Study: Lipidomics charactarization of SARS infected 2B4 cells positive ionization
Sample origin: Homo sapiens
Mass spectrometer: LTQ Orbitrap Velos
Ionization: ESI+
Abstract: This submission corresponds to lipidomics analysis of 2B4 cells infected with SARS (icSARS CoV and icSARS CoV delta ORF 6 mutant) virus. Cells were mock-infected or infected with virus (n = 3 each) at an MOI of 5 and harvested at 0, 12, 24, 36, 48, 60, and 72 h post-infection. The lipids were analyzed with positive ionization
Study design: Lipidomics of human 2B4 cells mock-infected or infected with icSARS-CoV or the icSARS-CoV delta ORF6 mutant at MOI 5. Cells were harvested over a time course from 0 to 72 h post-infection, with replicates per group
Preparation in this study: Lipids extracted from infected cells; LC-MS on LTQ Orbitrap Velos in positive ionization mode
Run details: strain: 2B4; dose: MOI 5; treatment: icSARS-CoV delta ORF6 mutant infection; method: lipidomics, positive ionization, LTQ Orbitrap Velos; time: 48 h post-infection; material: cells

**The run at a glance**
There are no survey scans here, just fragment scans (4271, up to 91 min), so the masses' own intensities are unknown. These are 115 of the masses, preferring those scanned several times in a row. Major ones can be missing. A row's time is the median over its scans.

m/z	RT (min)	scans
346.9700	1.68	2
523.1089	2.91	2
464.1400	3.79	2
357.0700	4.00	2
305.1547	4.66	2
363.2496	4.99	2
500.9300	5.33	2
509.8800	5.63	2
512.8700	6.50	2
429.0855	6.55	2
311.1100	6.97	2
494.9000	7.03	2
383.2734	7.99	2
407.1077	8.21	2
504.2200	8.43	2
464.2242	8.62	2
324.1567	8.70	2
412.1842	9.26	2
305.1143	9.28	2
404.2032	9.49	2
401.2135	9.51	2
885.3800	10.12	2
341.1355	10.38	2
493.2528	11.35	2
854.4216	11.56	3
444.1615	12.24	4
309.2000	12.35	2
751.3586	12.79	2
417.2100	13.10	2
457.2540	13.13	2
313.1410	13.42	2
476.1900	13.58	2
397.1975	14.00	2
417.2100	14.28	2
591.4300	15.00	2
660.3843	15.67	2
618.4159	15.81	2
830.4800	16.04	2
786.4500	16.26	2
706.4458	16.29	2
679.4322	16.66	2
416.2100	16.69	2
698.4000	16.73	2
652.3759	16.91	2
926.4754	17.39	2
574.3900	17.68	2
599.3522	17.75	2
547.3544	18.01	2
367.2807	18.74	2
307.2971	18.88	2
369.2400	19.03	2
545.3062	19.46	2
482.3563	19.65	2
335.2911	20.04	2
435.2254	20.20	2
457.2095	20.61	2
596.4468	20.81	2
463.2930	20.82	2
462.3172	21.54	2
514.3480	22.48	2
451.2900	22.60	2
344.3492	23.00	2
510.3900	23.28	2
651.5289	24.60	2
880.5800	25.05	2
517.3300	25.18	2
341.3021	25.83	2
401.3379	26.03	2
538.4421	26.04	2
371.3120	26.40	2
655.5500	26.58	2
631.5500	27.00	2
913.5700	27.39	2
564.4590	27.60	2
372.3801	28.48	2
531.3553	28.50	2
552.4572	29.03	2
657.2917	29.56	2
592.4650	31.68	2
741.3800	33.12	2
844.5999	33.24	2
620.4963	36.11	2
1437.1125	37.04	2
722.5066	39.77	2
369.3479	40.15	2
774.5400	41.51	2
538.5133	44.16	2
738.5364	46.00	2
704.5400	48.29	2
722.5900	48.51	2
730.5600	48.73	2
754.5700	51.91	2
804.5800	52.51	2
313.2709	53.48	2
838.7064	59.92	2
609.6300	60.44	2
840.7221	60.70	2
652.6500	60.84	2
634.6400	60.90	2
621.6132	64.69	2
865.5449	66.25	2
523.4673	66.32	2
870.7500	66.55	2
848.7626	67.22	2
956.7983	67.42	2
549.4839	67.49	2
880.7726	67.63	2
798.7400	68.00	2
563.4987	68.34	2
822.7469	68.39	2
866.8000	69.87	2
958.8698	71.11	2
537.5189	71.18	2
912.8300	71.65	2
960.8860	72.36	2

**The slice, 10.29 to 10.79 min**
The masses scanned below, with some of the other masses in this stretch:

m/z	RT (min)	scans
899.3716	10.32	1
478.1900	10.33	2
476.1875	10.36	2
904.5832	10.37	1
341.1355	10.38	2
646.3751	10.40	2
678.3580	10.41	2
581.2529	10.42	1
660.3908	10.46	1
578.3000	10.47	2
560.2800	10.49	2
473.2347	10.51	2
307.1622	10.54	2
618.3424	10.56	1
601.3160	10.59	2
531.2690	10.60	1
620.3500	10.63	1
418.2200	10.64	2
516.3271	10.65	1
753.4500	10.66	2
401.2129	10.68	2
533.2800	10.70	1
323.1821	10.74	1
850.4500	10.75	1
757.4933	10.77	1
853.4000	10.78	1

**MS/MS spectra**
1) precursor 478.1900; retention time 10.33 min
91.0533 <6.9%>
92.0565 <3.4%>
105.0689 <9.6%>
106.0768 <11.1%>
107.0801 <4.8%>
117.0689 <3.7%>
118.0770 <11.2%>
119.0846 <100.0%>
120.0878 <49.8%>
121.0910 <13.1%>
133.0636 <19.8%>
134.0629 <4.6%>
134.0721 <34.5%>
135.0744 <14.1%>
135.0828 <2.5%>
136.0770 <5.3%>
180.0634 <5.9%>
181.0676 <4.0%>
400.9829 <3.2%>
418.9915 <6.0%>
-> By mass alone: 119.0846 C9H11+, 105.0689 C8H9+, 91.0533 C7H7+. No confident formula. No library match.

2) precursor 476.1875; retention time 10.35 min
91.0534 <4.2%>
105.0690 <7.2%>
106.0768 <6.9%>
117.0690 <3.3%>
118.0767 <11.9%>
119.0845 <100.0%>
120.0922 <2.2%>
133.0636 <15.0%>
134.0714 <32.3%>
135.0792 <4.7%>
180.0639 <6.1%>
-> Tentative composition C24H30NO9+. This scan alone may not settle the call.
Assigned peaks:
- m/z 91.0534 C7H7+
- m/z 105.0690 C8H9+
- m/z 118.0767 C9H10+•
- m/z 119.0845 C9H11+
- m/z 133.0636 C9H9O+
- m/z 134.0714 C9H10O+•
- m/z 135.0792 C9H11O+
- m/z 180.0639 C9H10NO3+

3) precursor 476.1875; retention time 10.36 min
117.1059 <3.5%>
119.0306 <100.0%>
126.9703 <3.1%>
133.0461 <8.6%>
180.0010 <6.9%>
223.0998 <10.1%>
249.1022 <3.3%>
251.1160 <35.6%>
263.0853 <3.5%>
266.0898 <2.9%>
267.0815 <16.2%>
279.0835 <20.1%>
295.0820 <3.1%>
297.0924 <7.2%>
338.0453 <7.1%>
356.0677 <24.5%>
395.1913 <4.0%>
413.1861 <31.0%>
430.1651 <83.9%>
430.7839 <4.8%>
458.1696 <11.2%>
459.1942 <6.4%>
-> Tentative composition C24H30NO9+. This scan alone may not settle the call.

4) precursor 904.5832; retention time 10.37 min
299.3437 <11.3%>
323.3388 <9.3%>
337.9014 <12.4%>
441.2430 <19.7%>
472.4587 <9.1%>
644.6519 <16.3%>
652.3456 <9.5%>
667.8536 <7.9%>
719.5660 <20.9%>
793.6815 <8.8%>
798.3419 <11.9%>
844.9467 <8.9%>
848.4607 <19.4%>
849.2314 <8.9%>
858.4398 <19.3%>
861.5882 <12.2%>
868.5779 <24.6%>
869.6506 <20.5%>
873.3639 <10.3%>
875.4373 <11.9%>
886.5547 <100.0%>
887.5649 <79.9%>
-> Tentative composition C47H87NO13P+. This scan alone may not settle the call.

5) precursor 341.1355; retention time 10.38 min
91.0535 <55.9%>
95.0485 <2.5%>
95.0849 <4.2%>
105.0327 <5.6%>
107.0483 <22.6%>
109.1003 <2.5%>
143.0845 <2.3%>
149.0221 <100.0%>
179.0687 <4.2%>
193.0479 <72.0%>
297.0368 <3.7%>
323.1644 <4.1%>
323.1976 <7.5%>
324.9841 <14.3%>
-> Tentative composition C20H21O5+. This scan alone may not settle the call.
Assigned peaks:
- m/z 91.0535 C7H7+
- m/z 95.0849 C7H11+
- m/z 105.0327 C7H5O+
- m/z 107.0483 C7H7O+
- m/z 149.0221 C8H5O3+
- m/z 179.0687 C10H11O3+
- m/z 193.0479 C10H9O4+

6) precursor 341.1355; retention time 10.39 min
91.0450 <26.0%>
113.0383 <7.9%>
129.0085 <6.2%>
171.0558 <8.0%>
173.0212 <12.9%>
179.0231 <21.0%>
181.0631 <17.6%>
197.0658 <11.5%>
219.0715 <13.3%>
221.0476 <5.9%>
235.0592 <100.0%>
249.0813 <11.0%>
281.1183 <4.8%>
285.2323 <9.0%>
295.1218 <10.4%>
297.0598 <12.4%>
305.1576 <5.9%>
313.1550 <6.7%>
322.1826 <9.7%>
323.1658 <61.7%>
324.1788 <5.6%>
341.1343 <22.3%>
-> Tentative composition C20H21O5+.

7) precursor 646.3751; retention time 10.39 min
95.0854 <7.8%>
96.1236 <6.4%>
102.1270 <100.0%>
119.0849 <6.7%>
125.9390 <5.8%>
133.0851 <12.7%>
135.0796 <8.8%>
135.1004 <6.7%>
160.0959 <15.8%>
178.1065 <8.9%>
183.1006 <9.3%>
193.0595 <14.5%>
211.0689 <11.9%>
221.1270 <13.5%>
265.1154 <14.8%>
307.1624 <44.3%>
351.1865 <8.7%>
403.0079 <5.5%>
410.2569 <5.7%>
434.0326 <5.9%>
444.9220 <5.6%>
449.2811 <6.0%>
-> By mass alone: 160.0959 C7H14NO3+, 135.1004 C6H15O3+, 135.0796 C9H11O+, 133.0851 C6H13O3+, 119.0849 C9H11+, 102.1270 C6H16N+. No confident formula. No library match.

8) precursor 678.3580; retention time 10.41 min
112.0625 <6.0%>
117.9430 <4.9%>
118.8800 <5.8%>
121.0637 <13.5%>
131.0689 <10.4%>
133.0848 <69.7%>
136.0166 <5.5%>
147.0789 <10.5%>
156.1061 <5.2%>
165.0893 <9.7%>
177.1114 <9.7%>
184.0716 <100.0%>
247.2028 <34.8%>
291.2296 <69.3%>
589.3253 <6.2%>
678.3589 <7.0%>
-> By mass alone: 133.0848 C6H13O3+, 131.0689 C6H11O3+, 121.0637 C8H9O+. Often a marker: 133.0848 (polyethylene glycol unit); isomers are possible. No confident formula. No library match.

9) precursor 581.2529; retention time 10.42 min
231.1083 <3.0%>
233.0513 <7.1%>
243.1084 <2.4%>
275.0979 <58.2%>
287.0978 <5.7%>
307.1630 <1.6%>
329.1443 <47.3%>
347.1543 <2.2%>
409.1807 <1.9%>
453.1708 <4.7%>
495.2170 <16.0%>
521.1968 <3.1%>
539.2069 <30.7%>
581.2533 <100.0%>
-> Tentative composition C28H38N4NaO8+.
Chance of each structure for C28H38N4O8 [M+Na]+:
- 13% CCOC(=O)c1c(N2CCCC2)[nH]c(=O)c(C(c2c(O)c(C(=O)OCC)c(N3CCCC3)[nH]c2=O)C(C)C)c1O
- 3% CCOC(=O)c1c(C2CCCN2)[nH]c(=O)c(C(c2c(O)c(C(=O)OCC)c(C3CCCN3)[nH]c2=O)C(C)C)c1O
- 84% not listed
Assigned peaks:
- m/z 231.1083 C11H16N2NaO2+
- m/z 233.0513 C9H10N2NaO4+
- m/z 243.1084 C12H16N2NaO2+
- m/z 275.0979 C12H16N2NaO4+
- m/z 287.0978 C13H16N2NaO4+
- m/z 329.1443 C16H22N2NaO4+
- m/z 453.1708 C21H26N4NaO6+
- m/z 495.2170 C24H32N4NaO6+ loss of C4H6O2
- m/z 521.1968 C25H30N4NaO7+ loss of C3H8O
- m/z 539.2069 C25H32N4NaO8+ loss of C3H6
- m/z 581.2533 C28H38N4NaO8+ precursor

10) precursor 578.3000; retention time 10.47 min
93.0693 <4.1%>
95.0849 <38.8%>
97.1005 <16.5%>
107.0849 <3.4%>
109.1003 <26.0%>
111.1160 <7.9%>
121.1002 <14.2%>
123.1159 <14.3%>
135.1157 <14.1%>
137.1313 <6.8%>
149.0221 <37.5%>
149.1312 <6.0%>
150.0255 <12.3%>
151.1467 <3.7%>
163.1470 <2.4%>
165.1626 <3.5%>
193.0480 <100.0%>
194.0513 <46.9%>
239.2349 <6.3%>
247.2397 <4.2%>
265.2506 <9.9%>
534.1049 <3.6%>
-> By mass alone: 149.1312 C11H17+, 137.1313 C10H17+, 135.1157 C10H15+, 123.1159 C9H15+, 121.1002 C9H13+, 111.1160 C8H15+, 109.1003 C8H13+, 97.1005 C7H13+, 95.0849 C7H11+. No confident formula. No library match.

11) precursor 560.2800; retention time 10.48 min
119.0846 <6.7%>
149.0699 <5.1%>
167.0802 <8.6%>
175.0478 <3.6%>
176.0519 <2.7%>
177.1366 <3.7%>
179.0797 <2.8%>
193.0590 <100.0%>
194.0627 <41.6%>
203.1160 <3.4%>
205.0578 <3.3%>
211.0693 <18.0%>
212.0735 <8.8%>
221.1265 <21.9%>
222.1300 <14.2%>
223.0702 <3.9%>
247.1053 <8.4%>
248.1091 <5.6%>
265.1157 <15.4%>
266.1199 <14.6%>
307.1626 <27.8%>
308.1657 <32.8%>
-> By mass alone: 167.0802 C8H11N2O2+, 119.0846 C9H11+. No confident formula. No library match.

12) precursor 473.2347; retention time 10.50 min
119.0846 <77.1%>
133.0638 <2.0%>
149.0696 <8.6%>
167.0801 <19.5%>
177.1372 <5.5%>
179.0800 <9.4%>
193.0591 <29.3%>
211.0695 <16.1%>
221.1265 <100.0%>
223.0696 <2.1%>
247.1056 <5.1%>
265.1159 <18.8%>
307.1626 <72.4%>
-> By mass alone: 167.0801 C8H11N2O2+, 119.0846 C9H11+. Tentative formulas, best first: C24H33N4O6+, score 0.10. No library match.

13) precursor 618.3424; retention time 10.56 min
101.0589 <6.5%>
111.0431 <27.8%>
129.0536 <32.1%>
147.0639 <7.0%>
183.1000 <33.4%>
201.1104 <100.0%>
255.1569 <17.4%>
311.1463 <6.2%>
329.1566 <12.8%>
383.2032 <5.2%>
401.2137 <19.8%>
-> [M+NH4]+ of C30H48O12: (AA-BD)3 cyclic, O=C1CCCCC(=O)OCCCCOC(=O)CCCCC(=O)OCCCCOC(=O)CCCCC(=O)OCCCCO1, or an isomer much like it. Likely class: Carboxylic acids and derivatives.
Chance of each structure for C30H48O12 [M+NH4]+:
- 41% (AA-BD)3 cyclic, O=C1CCCCC(=O)OCCCCOC(=O)CCCCC(=O)OCCCCOC(=O)CCCCC(=O)OCCCCO1
- 59% not listed
Assigned peaks:
- m/z 101.0589 C5H9O2+
- m/z 111.0431 C6H7O2+
- m/z 129.0536 C6H9O3+
- m/z 147.0639 C6H11O4+
- m/z 183.1000 C10H15O3+
- m/z 201.1104 C10H17O4+
- m/z 255.1569 C14H23O4+
- m/z 311.1463 C16H23O6+
- m/z 329.1566 C16H25O7+
- m/z 383.2032 C20H31O7+
- m/z 401.2137 C20H33O8+

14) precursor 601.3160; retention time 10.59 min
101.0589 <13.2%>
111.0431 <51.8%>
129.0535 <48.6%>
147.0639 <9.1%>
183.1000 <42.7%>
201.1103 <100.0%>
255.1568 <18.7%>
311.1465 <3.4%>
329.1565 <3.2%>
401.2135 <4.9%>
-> Elutes with scan 13, and together they fit one molecule, C30H48O12, as [M+NH4]+ there and [M+H]+ here. Likely (AA-BD)3 cyclic, O=C1CCCCC(=O)OCCCCOC(=O)CCCCC(=O)OCCCCOC(=O)CCCCC(=O)OCCCCO1 or a close isomer (C30H48O12, [M+H]+). Likely class: Carboxylic acids and derivatives.
Chance of each structure for C30H48O12 [M+H]+:
- 40% (AA-BD)3 cyclic, O=C1CCCCC(=O)OCCCCOC(=O)CCCCC(=O)OCCCCOC(=O)CCCCC(=O)OCCCCO1
- 60% not listed
Assigned peaks:
- m/z 101.0589 C5H9O2+
- m/z 111.0431 C6H7O2+
- m/z 129.0535 C6H9O3+
- m/z 147.0639 C6H11O4+
- m/z 183.1000 C10H15O3+
- m/z 201.1103 C10H17O4+
- m/z 255.1568 C14H23O4+
- m/z 401.2135 C20H33O8+

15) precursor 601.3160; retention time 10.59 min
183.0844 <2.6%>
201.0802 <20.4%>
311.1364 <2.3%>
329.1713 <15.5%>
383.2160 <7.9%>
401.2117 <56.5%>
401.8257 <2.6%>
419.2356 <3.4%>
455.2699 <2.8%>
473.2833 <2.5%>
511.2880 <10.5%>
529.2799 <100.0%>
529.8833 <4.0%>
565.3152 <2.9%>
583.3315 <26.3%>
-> Appears at about the same time as scan 13, and the two masses fit one molecule, C30H48O12, as [M+NH4]+ there and [M+H]+ here. The ion is then C30H49O12+.

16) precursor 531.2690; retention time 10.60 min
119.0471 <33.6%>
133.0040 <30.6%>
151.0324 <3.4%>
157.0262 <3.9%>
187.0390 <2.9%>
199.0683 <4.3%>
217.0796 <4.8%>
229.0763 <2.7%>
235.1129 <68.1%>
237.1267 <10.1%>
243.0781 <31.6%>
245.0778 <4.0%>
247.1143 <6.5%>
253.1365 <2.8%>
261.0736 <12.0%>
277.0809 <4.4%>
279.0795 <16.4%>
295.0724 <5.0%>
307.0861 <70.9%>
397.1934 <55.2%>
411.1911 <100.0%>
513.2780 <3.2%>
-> Tentative composition C33H39O6+. This ion alone may not settle the call.

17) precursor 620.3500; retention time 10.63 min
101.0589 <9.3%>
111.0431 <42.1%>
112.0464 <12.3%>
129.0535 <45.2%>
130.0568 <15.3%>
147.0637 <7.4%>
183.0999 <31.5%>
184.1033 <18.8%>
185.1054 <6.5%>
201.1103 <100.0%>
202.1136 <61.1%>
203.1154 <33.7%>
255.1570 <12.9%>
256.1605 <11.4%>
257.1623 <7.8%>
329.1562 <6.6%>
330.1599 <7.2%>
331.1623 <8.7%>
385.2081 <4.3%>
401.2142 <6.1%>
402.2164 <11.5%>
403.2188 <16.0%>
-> Tentatively (AA-BD)3 cyclic, O=C1CCCCC(=O)OCCCCOC(=O)CCCCC(=O)OCCCCOC(=O)CCCCC(=O)OCCCCO1 (C30H48O12, [M+NH4]+). What was isolated is the M+2 isotope of that ion.

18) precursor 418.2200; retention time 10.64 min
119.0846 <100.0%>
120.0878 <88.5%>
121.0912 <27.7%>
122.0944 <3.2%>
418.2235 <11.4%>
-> By mass alone: 119.0846 C9H11+. No confident formula. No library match.

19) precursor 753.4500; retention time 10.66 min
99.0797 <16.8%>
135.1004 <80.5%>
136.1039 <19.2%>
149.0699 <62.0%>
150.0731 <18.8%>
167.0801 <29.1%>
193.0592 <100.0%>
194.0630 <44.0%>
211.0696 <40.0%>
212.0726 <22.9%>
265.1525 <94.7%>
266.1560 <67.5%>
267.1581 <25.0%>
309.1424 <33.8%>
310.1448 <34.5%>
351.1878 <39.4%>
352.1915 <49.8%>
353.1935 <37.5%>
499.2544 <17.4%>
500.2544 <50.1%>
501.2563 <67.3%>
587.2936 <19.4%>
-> By mass alone: 167.0801 C8H11N2O2+, 135.1004 C6H15O3+, 99.0797 C6H11O+. No confident formula. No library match.

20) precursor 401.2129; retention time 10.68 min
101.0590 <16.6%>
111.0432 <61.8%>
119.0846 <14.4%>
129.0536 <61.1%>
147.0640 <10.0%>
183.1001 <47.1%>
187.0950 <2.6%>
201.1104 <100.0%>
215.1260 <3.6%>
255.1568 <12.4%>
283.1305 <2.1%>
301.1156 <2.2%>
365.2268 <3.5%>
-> The ion is C20H33O8+. Likely class: Carboxylic acids and derivatives.
Assigned peaks:
- m/z 101.0590 C5H9O2+
- m/z 111.0432 C6H7O2+
- m/z 119.0846 C9H11+
- m/z 129.0536 C6H9O3+
- m/z 147.0640 C6H11O4+
- m/z 183.1001 C10H15O3+
- m/z 201.1104 C10H17O4+
- m/z 255.1568 C14H23O4+

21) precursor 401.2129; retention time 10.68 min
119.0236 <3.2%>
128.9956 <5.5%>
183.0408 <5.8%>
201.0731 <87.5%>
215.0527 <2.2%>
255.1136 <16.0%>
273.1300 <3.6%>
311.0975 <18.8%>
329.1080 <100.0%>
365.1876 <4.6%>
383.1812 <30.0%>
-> The ion is C20H33O8+. This scan alone may not settle the call. Some main peaks are unassigned, so the spectrum may be mixed.

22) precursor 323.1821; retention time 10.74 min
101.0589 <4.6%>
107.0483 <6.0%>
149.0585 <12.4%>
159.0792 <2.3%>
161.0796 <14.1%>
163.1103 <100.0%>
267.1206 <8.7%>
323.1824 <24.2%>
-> Tentative composition C18H27O5+.
Chance of each structure for C18H26O5 [M+H]+:
- 14% CC(C)(C)c1cc(CCC(=O)OCC2(CO)COC2)ccc1O (in silico)
- 86% not listed
Assigned peaks:
- m/z 101.0589 C5H9O2+
- m/z 107.0483 C7H7O+
- m/z 149.0585 C9H9O2+
- m/z 161.0796 C7H13O4+
- m/z 163.1103 C11H15O+
- m/z 267.1206 C14H19O5+ loss of C4H8
- m/z 323.1824 C18H27O5+ precursor

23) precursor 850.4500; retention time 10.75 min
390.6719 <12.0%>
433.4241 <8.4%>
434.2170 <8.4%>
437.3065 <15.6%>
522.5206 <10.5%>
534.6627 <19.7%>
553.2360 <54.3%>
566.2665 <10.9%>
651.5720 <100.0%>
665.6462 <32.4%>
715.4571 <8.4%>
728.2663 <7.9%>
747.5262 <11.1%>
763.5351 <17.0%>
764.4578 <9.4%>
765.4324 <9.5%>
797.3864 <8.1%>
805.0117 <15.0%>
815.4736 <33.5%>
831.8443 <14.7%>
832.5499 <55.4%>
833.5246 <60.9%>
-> Tentative composition C42H69NNaO15+. This scan alone may not settle the call. Some main peaks are unassigned, so the spectrum may be mixed.

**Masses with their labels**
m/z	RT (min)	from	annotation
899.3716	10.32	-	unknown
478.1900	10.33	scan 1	unknown
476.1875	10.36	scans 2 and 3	tentatively C24H30NO9+
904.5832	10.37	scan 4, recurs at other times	tentatively C47H87NO13P+ (perhaps background, or a peak's tail)
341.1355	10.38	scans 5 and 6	tentatively C20H21O5+
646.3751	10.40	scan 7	unknown
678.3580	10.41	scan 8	unknown
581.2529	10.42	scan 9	tentatively C28H38N4NaO8+
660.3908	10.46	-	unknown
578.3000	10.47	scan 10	unknown
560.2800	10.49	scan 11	unknown
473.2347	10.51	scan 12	unknown
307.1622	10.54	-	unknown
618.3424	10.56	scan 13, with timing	probably [M+NH4]+ of the molecule that gives 601.3160 (likely (AA-BD)3 cyclic or an isomer), usually a lab contaminant
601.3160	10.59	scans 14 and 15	likely (AA-BD)3 cyclic or an isomer, C30H48O12 [M+H]+, usually a lab contaminant
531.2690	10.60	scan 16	tentatively C33H39O6+
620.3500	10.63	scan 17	perhaps an isotope peak of C30H52NO12+
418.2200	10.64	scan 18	unknown
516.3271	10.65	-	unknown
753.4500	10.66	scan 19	unknown
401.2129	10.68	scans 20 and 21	C20H33O8+
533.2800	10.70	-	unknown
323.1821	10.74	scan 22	tentatively C18H27O5+
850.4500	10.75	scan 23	tentatively C42H69NNaO15+ (the spectrum may be mixed)
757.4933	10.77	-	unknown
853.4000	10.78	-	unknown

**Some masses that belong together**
- At 10.59 min, 2 masses probably come from one molecule, likely (AA-BD)3 cyclic or an isomer (C30H48O12), usually a lab contaminant: 601.3160 [M+H]+ and 618.3424 [M+NH4]+.